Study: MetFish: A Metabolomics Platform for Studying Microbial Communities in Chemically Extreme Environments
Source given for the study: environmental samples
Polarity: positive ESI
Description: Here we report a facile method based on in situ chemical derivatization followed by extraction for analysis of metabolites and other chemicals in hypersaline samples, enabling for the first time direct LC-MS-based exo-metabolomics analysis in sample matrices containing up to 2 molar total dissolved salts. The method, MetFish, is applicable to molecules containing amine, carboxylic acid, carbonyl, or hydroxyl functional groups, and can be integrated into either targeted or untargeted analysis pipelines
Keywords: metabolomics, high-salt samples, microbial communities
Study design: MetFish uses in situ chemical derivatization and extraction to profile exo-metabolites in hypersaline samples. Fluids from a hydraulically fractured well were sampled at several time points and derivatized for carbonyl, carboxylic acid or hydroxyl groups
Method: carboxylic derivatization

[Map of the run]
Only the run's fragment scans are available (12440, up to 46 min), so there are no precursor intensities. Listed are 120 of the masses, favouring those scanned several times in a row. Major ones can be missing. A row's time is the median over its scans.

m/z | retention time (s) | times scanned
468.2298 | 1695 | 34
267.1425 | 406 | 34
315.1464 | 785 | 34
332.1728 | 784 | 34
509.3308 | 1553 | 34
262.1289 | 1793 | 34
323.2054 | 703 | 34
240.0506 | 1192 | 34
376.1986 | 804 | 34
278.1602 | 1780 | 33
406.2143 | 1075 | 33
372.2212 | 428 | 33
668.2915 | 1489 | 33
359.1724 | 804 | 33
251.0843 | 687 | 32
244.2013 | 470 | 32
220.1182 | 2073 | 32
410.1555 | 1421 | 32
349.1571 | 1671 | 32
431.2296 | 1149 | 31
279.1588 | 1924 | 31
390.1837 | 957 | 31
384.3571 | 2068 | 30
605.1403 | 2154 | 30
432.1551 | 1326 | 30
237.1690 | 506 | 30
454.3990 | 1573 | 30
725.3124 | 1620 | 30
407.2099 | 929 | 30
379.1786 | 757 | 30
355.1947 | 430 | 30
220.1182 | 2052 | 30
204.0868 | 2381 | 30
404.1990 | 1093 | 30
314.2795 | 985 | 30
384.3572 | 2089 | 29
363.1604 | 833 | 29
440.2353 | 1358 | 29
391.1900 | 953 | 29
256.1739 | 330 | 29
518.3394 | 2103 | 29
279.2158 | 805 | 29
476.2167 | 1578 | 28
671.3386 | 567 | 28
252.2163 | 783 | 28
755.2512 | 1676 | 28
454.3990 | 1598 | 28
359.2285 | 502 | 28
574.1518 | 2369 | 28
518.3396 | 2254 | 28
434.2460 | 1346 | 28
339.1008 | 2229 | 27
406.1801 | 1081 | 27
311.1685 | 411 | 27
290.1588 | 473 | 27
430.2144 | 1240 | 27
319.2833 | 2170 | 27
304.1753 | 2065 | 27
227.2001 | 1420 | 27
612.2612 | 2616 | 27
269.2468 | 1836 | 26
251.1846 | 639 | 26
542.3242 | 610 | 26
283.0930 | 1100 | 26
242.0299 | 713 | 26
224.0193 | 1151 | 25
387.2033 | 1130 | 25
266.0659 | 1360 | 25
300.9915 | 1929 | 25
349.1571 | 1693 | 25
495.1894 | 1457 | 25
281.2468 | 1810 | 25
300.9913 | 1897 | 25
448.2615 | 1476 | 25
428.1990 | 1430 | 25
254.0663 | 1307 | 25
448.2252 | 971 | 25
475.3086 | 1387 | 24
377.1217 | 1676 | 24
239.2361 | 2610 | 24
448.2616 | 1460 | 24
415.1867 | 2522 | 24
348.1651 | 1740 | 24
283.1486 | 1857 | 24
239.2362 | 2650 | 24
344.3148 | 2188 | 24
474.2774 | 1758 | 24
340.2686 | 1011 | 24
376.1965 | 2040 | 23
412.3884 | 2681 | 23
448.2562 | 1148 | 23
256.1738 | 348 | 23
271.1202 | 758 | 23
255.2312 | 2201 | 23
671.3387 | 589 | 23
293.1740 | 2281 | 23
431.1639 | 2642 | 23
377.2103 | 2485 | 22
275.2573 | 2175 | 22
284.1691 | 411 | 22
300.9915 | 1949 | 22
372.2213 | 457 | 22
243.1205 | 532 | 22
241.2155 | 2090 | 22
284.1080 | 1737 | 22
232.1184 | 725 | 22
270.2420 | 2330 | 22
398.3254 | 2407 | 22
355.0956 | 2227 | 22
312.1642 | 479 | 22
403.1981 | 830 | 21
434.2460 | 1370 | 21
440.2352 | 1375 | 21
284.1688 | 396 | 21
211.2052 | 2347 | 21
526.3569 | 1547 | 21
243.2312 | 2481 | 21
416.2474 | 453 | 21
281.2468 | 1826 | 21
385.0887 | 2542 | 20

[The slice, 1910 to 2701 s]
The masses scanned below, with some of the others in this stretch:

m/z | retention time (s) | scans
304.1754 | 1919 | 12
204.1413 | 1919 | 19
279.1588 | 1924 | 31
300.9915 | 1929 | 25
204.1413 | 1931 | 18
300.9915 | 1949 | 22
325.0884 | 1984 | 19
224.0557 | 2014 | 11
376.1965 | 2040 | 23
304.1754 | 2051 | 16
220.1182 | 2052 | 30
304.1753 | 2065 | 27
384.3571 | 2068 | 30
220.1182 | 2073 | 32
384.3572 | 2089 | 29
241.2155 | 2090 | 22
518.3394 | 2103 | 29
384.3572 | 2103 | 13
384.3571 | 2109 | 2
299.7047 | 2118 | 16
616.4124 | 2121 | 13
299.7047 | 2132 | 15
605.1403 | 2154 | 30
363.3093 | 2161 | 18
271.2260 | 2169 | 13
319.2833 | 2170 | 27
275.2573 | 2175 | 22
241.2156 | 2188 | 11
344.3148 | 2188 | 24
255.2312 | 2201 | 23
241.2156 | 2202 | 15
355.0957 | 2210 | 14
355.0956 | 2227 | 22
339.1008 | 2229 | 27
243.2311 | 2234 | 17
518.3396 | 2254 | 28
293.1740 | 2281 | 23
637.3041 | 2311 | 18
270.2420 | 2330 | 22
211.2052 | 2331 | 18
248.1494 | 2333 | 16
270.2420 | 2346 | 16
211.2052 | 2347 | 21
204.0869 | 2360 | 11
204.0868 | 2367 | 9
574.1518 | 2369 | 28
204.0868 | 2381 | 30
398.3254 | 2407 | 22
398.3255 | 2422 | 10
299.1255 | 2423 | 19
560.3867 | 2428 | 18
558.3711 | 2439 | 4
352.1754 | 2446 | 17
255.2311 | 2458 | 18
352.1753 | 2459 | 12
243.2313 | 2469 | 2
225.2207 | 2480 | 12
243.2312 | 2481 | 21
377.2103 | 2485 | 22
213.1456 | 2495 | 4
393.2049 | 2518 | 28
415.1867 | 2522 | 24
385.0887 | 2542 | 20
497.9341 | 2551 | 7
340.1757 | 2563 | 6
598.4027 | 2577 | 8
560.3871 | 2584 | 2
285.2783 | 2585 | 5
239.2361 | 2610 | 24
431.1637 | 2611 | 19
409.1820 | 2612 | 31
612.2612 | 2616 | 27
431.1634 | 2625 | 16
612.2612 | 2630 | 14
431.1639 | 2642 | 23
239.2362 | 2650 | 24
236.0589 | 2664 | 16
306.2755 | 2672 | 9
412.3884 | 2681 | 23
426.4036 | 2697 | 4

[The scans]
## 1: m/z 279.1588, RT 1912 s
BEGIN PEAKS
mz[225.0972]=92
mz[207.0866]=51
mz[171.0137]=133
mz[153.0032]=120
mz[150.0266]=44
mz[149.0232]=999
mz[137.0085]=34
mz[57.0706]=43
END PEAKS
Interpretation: C16H23O4+; most likely C16H22O4 as [M+H]+. No structure assigned. Class: Benzene and substituted derivatives.
Peak assignments:
- 149.0232: C8H5O3+ (loss of C8H18O)
- 57.0706: C4H9+

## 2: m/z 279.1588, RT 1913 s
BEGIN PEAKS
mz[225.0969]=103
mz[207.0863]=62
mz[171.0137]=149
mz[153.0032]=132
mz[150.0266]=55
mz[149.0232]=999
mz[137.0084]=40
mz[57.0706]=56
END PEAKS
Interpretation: C16H23O4+; most likely C16H22O4 as [M+H]+. No structure assigned. Class: Benzene and substituted derivatives.
Peak assignments:
- 149.0232: C8H5O3+ (loss of C8H18O)
- 57.0706: C4H9+

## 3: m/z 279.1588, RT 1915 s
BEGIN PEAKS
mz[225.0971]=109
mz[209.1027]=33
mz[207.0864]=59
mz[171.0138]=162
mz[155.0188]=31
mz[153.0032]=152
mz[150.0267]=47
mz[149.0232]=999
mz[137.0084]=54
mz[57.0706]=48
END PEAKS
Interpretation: C16H23O4+; most likely C16H22O4 as [M+H]+. No structure assigned. Class: Benzene and substituted derivatives.
Peak assignments:
- 149.0232: C8H5O3+ (loss of C8H18O)
- 57.0706: C4H9+

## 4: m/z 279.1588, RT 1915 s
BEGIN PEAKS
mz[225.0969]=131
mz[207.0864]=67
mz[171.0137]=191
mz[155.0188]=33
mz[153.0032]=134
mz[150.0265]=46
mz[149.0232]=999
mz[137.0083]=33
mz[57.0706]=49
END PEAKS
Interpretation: C16H23O4+; most likely C16H22O4 as [M+H]+. No structure assigned. Class: Benzene and substituted derivatives.
Peak assignments:
- 149.0232: C8H5O3+ (loss of C8H18O)
- 57.0706: C4H9+

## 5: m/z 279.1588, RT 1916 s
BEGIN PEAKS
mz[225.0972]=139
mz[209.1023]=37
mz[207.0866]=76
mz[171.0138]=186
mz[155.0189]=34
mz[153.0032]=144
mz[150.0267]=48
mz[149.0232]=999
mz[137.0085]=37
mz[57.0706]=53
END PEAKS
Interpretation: C16H23O4+; most likely C16H22O4 as [M+H]+. No structure assigned. Class: Benzene and substituted derivatives.
Peak assignments:
- 149.0232: C8H5O3+ (loss of C8H18O)
- 57.0706: C4H9+

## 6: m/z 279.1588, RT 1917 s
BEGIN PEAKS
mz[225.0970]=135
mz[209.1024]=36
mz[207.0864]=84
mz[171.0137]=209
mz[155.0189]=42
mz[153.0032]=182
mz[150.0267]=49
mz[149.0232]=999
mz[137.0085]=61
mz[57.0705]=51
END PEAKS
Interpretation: C16H23O4+; most likely C16H22O4 as [M+H]+. No structure assigned. Class: Benzene and substituted derivatives.
Peak assignments:
- 149.0232: C8H5O3+ (loss of C8H18O)
- 57.0705: C4H9+

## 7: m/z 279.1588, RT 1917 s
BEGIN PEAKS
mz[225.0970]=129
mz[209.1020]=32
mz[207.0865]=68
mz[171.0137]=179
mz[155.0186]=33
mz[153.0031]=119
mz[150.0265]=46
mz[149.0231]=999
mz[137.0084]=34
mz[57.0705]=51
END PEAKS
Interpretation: C16H23O4+; most likely C16H22O4 as [M+H]+. No structure assigned. Class: Benzene and substituted derivatives.
Peak assignments:
- 149.0231: C8H5O3+ (loss of C8H18O)
- 57.0705: C4H9+

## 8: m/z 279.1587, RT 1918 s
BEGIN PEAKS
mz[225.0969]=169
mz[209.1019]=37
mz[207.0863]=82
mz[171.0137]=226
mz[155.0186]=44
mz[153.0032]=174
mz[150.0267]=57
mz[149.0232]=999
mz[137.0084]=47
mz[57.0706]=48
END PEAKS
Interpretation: C16H23O4+; most likely C16H22O4 as [M+H]+. No structure assigned. Class: Benzene and substituted derivatives.
Peak assignments:
- 149.0232: C8H5O3+ (loss of C8H18O)
- 57.0706: C4H9+

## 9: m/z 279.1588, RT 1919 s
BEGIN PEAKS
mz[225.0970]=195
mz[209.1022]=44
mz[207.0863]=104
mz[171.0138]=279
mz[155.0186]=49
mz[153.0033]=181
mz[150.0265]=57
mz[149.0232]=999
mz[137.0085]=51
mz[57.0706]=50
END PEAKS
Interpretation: C16H23O4+; most likely C16H22O4 as [M+H]+. No structure assigned. Class: Benzene and substituted derivatives.
Peak assignments:
- 149.0232: C8H5O3+ (loss of C8H18O)
- 57.0706: C4H9+

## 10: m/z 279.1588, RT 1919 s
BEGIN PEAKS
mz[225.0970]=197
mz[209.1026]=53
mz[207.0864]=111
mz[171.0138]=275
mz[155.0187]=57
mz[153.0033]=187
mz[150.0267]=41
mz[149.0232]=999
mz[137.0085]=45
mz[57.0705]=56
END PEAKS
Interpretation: C16H23O4+; most likely C16H22O4 as [M+H]+. No structure assigned. Class: Benzene and substituted derivatives.
Peak assignments:
- 149.0232: C8H5O3+ (loss of C8H18O)
- 57.0705: C4H9+

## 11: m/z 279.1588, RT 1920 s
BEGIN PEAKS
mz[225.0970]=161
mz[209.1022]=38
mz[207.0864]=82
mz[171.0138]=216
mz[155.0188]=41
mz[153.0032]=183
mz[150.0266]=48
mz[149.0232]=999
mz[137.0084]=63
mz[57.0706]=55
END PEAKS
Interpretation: C16H23O4+; most likely C16H22O4 as [M+H]+. No structure assigned. Class: Benzene and substituted derivatives.
Peak assignments:
- 149.0232: C8H5O3+ (loss of C8H18O)
- 57.0706: C4H9+

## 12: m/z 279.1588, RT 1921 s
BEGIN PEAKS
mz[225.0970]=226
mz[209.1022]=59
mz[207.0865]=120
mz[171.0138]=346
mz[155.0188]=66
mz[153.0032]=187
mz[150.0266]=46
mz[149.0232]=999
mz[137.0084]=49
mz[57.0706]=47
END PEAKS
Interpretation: C16H23O4+; most likely C16H22O4 as [M+H]+. No structure assigned. Class: Benzene and substituted derivatives.
Peak assignments:
- 149.0232: C8H5O3+ (loss of C8H18O)
- 57.0706: C4H9+

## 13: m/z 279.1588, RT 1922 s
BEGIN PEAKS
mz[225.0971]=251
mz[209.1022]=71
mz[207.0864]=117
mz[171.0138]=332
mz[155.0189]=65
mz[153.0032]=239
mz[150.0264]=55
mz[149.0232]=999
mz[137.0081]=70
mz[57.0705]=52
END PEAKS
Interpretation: C16H23O4+; most likely C16H22O4 as [M+H]+. No structure assigned. Class: Benzene and substituted derivatives.
Peak assignments:
- 149.0232: C8H5O3+ (loss of C8H18O)
- 57.0705: C4H9+

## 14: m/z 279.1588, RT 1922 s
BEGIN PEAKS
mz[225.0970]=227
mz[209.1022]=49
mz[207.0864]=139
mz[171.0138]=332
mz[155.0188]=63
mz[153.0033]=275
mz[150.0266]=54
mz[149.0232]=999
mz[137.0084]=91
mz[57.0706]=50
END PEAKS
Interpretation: C16H23O4+; most likely C16H22O4 as [M+H]+. No structure assigned. Class: Benzene and substituted derivatives.
Peak assignments:
- 149.0232: C8H5O3+ (loss of C8H18O)
- 57.0706: C4H9+

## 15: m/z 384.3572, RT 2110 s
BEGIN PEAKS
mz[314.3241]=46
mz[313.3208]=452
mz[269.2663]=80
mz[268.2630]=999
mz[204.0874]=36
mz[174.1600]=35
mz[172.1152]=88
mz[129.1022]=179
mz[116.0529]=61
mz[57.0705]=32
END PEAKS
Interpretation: Ion formula probably C22H46N3O2+.
Peak assignments:
- 313.3208: C19H41N2O+ (loss of C3H5NO)
- 268.2630: C17H34NO+ (loss of C5H12N2O)
- 129.1022: C6H13N2O+

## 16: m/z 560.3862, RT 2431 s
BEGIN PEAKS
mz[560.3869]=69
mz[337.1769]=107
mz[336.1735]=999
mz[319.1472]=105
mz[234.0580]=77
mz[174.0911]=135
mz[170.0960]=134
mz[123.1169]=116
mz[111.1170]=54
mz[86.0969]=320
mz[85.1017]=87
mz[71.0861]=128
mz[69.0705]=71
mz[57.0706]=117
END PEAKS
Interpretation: C32H54N3O3S+; most likely C32H53N3O3S as [M+H]+. No structure assigned. Class: Naphthalenes.
Peak assignments:
- 560.3869: C32H54N3O3S+ (precursor)
- 336.1735: C17H26N3O2S+
- 319.1472: C17H23N2O2S+
- 234.0580: C12H12NO2S+
- 174.0911: C11H12NO+
- 170.0960: C12H12N+
- 123.1169: C9H15+
- 111.1170: C8H15+
- 86.0969: C5H12N+
- 85.1017: C6H13+
- 71.0861: C5H11+
- 69.0705: C5H9+
- 57.0706: C4H9+

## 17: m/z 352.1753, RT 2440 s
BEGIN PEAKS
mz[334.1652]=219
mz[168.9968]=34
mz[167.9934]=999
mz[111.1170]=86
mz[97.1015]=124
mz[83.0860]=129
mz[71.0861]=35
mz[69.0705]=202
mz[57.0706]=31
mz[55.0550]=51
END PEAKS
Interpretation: Tentatively 1-(1,3-benzothiazol-2-ylsulfanyl)dodecan-2-ol, CCCCCCCCCCC(O)CSc1nc2ccccc2s1 or a related isomer (C19H29NOS2, [M+H]+). Class: Benzothiazoles.
Chance of each structure for C19H29NOS2 [M+H]+:
- 1-(1,3-benzothiazol-2-ylsulfanyl)dodecan-2-ol, CCCCCCCCCCC(O)CSc1nc2ccccc2s1, p=0.33
- CCCCCCCCCC(C)(O)CSc1nc2ccccc2s1 (in silico), p=0.03
- not listed, p=0.64
Peak assignments:
- 334.1652: C19H28NS2+ (loss of H2O)
- 167.9934: C7H6NS2+ (loss of C12H24O)
- 111.1170: C8H15+
- 97.1015: C7H13+
- 83.0860: C6H11+
- 69.0705: C5H9+
- 55.0550: C4H7+

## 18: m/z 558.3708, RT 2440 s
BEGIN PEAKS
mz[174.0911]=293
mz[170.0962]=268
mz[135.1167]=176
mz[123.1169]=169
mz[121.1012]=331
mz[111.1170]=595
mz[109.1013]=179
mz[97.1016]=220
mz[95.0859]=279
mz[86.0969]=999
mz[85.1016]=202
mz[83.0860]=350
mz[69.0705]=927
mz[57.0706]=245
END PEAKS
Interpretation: Ion formula probably C32H52N3O3S+.
Peak assignments:
- 174.0911: C11H12NO+
- 170.0962: C12H12N+
- 135.1167: C10H15+
- 123.1169: C9H15+
- 121.1012: C9H13+
- 111.1170: C8H15+
- 109.1013: C8H13+
- 97.1016: C7H13+
- 95.0859: C7H11+
- 86.0969: C5H12N+
- 85.1016: C6H13+
- 83.0860: C6H11+
- 69.0705: C5H9+
- 57.0706: C4H9+

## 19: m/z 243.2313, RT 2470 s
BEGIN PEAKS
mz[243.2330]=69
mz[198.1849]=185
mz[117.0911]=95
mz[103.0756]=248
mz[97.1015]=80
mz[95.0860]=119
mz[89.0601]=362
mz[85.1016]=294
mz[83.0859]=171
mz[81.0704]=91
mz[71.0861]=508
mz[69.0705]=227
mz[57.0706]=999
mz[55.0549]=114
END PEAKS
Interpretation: C15H31O2+; most likely C15H30O2 as [M+H]+. No structure assigned. Class: Fatty Acyls.
Chance of each structure for C15H30O2 [M+H]+:
- Pentadecanoic acid, CCCCCCCCCCCCCCC(=O)O, p=0.12
- Methyl tetradecanoate, CCCCCCCCCCCCCC(=O)OC, p=0.04
- not listed, p=0.84
Peak assignments:
- 243.2330: C15H31O2+ (precursor)
- 117.0911: C6H13O2+ (loss of C9H18)
- 103.0756: C5H11O2+ (loss of C10H20)
- 97.1015: C7H13+ (loss of C8H18O2)
- 95.0860: C7H11+
- 85.1016: C6H13+ (loss of C9H18O2)
- 83.0859: C6H11+ (loss of C9H20O2)
- 81.0704: C6H9+
- 71.0861: C5H11+ (loss of C10H20O2)
- 69.0705: C5H9+ (loss of C10H22O2)
- 57.0706: C4H9+ (loss of C11H22O2)
- 55.0549: C4H7+ (loss of C11H24O2)

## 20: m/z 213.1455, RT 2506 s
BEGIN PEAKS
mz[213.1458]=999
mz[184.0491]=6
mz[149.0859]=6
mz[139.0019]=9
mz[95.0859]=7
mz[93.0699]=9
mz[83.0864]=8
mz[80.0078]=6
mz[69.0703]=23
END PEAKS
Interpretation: Unassigned.

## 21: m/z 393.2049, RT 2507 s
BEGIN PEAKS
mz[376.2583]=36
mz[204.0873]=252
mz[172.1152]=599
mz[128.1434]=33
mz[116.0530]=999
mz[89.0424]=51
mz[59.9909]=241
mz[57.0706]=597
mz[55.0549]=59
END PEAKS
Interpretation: C18H37N2OS3+; most likely C18H36N2OS3 as [M+H]+. No structure assigned.
Chance of each structure for C18H36N2OS3 [M+H]+:
- CCCCN(CCCC)C(=O)SSC(=S)N(CCCC)CCCC (in silico), p=0.16
- CCCCN(CCCC)C(=S)S(=O)C(=S)N(CCCC)CCCC (in silico), p=0.03
- not listed, p=0.81
Peak assignments:
- 204.0873: C9H18NS2+ (loss of C9H19NOS)
- 172.1152: C9H18NS+
- 116.0530: C5H10NS+
- 89.0424: C4H9S+
- 59.9909: CH2NS+
- 57.0706: C4H9+
- 55.0549: C4H7+

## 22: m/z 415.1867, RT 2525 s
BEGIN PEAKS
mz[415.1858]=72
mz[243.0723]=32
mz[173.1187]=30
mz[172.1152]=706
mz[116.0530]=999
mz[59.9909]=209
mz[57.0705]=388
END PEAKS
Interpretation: C18H36N2NaOS3+; most likely C18H36N2OS3 as [M+Na]+. No structure assigned. Another ion of the same compound would help confirm this.
Peak assignments:
- 415.1858: C18H36N2NaOS3+ (precursor)
- 172.1152: C9H18NS+
- 116.0530: C5H10NS+
- 59.9909: CH2NS+
- 57.0705: C4H9+

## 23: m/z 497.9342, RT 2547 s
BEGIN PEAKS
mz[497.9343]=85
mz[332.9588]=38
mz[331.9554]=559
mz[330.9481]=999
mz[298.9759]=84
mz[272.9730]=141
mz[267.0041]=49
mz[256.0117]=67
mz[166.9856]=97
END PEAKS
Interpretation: Reads as inorganic or metal-containing ion.

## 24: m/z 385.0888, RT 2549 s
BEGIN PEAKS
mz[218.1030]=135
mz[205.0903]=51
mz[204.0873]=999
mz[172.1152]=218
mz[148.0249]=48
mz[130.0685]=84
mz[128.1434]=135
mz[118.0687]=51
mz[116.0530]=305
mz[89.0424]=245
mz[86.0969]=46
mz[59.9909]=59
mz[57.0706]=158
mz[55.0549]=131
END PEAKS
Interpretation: Small ions: 128.1434 C8H18N+, 57.0706 C4H9+, 55.0549 C4H7+. Formula candidates: C12H21N2O10S+, score 0.10.

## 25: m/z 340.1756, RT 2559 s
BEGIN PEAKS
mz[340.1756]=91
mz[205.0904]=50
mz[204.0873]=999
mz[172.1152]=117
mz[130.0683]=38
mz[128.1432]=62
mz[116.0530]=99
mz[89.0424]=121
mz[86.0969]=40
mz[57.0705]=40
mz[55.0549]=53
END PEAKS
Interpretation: Formula candidates: C18H30NOS2+, score 0.84; C17H26NO6+, score 0.11. The first would be C18H29NOS2 as [M+H]+. Assuming C18H30NOS2+: assigned product ions: 204.0873 C9H18NS2+, 172.1152 C9H18NS+, 128.1432 C8H18N+, 116.0530 C5H10NS+, 89.0424 C4H9S+, 57.0705 C4H9+, 55.0549 C4H7+.

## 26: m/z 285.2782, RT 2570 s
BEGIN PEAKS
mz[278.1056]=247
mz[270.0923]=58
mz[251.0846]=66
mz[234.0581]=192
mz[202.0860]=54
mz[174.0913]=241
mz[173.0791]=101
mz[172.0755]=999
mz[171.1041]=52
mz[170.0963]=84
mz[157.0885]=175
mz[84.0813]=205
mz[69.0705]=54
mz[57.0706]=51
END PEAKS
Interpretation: Small ions: 84.0813 C5H10N+, 69.0705 C5H9+, 57.0706 C4H9+. Possible markers: 84.0813 (lysine or pipecolate immonium).

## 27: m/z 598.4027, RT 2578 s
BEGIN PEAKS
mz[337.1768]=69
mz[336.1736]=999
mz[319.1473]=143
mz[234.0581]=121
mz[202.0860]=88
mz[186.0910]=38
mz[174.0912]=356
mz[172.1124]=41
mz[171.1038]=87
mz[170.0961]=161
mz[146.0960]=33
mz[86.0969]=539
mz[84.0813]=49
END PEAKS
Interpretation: Ion formula probably C35H56N3O3S+.
Peak assignments:
- 336.1736: C17H26N3O2S+
- 319.1473: C17H23N2O2S+
- 234.0581: C12H12NO2S+
- 202.0860: C12H12NO2+
- 174.0912: C11H12NO+
- 172.1124: C12H14N+
- 170.0961: C12H12N+
- 86.0969: C5H12N+
- 84.0813: C5H10N+

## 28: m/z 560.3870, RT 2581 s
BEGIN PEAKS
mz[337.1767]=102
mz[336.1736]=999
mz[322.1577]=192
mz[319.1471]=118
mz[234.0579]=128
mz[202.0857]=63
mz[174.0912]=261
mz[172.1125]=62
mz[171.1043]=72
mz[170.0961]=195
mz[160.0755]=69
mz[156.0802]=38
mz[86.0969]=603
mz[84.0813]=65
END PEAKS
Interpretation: C32H54N3O3S+; most likely C32H53N3O3S as [M+H]+. No structure assigned. Class: Naphthalenes.
Peak assignments:
- 336.1736: C17H26N3O2S+
- 322.1577: C16H24N3O2S+
- 319.1471: C17H23N2O2S+
- 234.0579: C12H12NO2S+
- 202.0857: C12H12NO2+
- 174.0912: C11H12NO+
- 172.1125: C12H14N+
- 170.0961: C12H12N+
- 160.0755: C10H10NO+
- 86.0969: C5H12N+
- 84.0813: C5H10N+

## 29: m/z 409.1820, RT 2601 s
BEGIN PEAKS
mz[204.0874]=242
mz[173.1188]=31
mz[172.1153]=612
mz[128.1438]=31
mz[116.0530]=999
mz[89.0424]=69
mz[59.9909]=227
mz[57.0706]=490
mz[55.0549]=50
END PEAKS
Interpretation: Small ions: 57.0706 C4H9+, 55.0549 C4H7+.

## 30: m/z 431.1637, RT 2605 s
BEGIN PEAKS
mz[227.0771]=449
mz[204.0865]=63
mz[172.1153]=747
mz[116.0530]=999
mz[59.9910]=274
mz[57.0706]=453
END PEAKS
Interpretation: Small ions: 57.0706 C4H9+. Formula candidates: C22H27N2O5S+, score 0.13.

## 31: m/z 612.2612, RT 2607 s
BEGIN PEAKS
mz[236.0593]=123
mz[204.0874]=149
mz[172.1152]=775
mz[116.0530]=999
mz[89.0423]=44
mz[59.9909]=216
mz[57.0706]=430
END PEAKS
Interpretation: Formula candidates: C33H42NO8S+, score 0.54. The first would be C33H41NO8S as [M+H]+. Assuming C33H42NO8S+: assigned product ions: 236.0593 C8H14NO5S+, 204.0874 C8H14NO5+, 172.1152 C9H18NS+, 116.0530 C5H10NS+, 89.0423 C4H9S+, 59.9909 CH2NS+, 57.0706 C4H9+.

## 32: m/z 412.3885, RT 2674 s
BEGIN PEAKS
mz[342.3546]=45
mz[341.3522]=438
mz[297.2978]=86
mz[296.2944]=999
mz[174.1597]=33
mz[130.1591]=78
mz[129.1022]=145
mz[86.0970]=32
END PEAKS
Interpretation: Ion formula probably C24H50N3O2+.
Peak assignments:
- 341.3522: C21H45N2O+ (loss of C3H5NO)
- 296.2944: C19H38NO+ (loss of C5H12N2O)
- 130.1591: C8H20N+
- 129.1022: C6H13N2O+

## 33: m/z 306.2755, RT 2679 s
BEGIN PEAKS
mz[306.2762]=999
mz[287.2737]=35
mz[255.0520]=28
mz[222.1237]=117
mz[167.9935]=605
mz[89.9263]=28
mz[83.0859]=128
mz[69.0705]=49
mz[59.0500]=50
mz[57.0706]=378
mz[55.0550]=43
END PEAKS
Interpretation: Small ions: 83.0859 C6H11+, 69.0705 C5H9+, 59.0500 C3H7O+, 57.0706 C4H9+, 55.0550 C4H7+.

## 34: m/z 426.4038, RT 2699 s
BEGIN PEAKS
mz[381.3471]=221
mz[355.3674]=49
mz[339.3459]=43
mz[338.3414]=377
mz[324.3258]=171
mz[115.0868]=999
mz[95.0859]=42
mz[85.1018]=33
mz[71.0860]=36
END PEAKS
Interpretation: Neutral losses: C2H7N to 381.3471. Small ions: 115.0868 C5H11N2O+. Formula candidates: C25H52N3O2+, score 0.26.

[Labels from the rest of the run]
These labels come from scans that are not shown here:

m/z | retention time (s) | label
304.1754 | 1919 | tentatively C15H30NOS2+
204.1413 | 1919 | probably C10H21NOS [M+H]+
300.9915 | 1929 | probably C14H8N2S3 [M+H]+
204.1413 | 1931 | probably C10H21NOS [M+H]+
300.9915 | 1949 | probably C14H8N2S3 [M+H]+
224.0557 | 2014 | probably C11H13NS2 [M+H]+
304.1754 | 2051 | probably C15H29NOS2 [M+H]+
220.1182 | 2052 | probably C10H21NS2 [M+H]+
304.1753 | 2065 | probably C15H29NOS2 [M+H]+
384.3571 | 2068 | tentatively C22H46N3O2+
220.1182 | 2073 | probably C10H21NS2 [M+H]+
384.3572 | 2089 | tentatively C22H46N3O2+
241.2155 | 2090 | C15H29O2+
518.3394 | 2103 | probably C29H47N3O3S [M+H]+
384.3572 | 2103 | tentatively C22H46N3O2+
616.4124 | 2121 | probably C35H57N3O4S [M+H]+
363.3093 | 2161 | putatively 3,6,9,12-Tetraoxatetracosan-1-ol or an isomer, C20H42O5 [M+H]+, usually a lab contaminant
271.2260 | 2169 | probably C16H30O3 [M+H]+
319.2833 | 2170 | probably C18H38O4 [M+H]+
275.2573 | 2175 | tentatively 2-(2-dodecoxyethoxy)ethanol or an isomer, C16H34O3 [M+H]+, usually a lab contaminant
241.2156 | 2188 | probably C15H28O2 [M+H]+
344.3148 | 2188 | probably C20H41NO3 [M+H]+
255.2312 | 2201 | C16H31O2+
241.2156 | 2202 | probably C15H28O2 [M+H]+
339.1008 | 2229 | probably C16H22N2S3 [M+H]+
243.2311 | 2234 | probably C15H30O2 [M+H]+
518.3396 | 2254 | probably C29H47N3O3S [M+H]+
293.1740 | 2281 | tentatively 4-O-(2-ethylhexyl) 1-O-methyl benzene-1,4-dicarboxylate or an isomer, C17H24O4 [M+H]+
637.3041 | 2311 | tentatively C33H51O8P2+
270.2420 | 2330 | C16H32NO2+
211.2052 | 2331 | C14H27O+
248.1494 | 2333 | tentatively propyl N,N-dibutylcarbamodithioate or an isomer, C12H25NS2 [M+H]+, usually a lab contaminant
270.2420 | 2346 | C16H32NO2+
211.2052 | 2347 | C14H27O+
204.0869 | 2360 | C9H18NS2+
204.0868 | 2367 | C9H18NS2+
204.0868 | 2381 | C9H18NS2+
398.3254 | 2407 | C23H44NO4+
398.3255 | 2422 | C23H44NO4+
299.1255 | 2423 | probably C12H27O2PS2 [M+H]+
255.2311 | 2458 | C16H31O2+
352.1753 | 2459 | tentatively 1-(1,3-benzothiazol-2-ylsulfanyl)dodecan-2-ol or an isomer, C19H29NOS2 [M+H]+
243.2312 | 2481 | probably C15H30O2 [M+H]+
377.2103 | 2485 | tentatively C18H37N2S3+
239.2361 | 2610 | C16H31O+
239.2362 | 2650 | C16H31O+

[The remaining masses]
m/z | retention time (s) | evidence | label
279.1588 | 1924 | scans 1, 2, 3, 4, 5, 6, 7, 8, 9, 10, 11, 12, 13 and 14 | probably C16H22O4 [M+H]+
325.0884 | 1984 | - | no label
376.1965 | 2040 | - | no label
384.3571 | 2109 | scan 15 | tentatively C22H46N3O2+
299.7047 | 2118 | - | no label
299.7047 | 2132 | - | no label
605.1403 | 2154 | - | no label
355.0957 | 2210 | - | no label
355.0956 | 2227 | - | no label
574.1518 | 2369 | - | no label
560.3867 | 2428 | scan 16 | probably C32H53N3O3S [M+H]+
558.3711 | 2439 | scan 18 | tentatively C32H52N3O3S+
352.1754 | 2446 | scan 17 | tentatively 1-(1,3-benzothiazol-2-ylsulfanyl)dodecan-2-ol or an isomer, C19H29NOS2 [M+H]+
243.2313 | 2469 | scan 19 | probably C15H30O2 [M+H]+
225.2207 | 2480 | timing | probably [M+H-H2O]+ of the molecule that gives 243.2312 (C15H30O2)
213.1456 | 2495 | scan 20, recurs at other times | no label (perhaps background, or a peak's tail)
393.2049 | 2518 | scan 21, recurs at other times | probably C18H36N2OS3 [M+H]+ (perhaps background, or a peak's tail)
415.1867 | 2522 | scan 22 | probably C18H36N2OS3 [M+Na]+
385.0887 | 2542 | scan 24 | no label
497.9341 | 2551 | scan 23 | probably an inorganic or metal-containing ion
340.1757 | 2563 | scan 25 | no label
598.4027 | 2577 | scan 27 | tentatively C35H56N3O3S+
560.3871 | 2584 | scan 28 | probably C32H53N3O3S [M+H]+
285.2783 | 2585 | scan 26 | no label
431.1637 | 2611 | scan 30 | no label
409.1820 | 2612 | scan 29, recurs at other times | no label (perhaps background, or a peak's tail)
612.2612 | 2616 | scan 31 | no label
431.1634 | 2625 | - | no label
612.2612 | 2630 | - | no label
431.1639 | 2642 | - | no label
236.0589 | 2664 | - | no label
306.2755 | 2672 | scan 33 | no label
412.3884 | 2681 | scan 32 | tentatively C24H50N3O2+
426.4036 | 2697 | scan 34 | no label

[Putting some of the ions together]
- At 2481 s, 2 masses probably come from one molecule, C15H30O2: 243.2312 [M+H]+ and 225.2207 [M+H-H2O]+.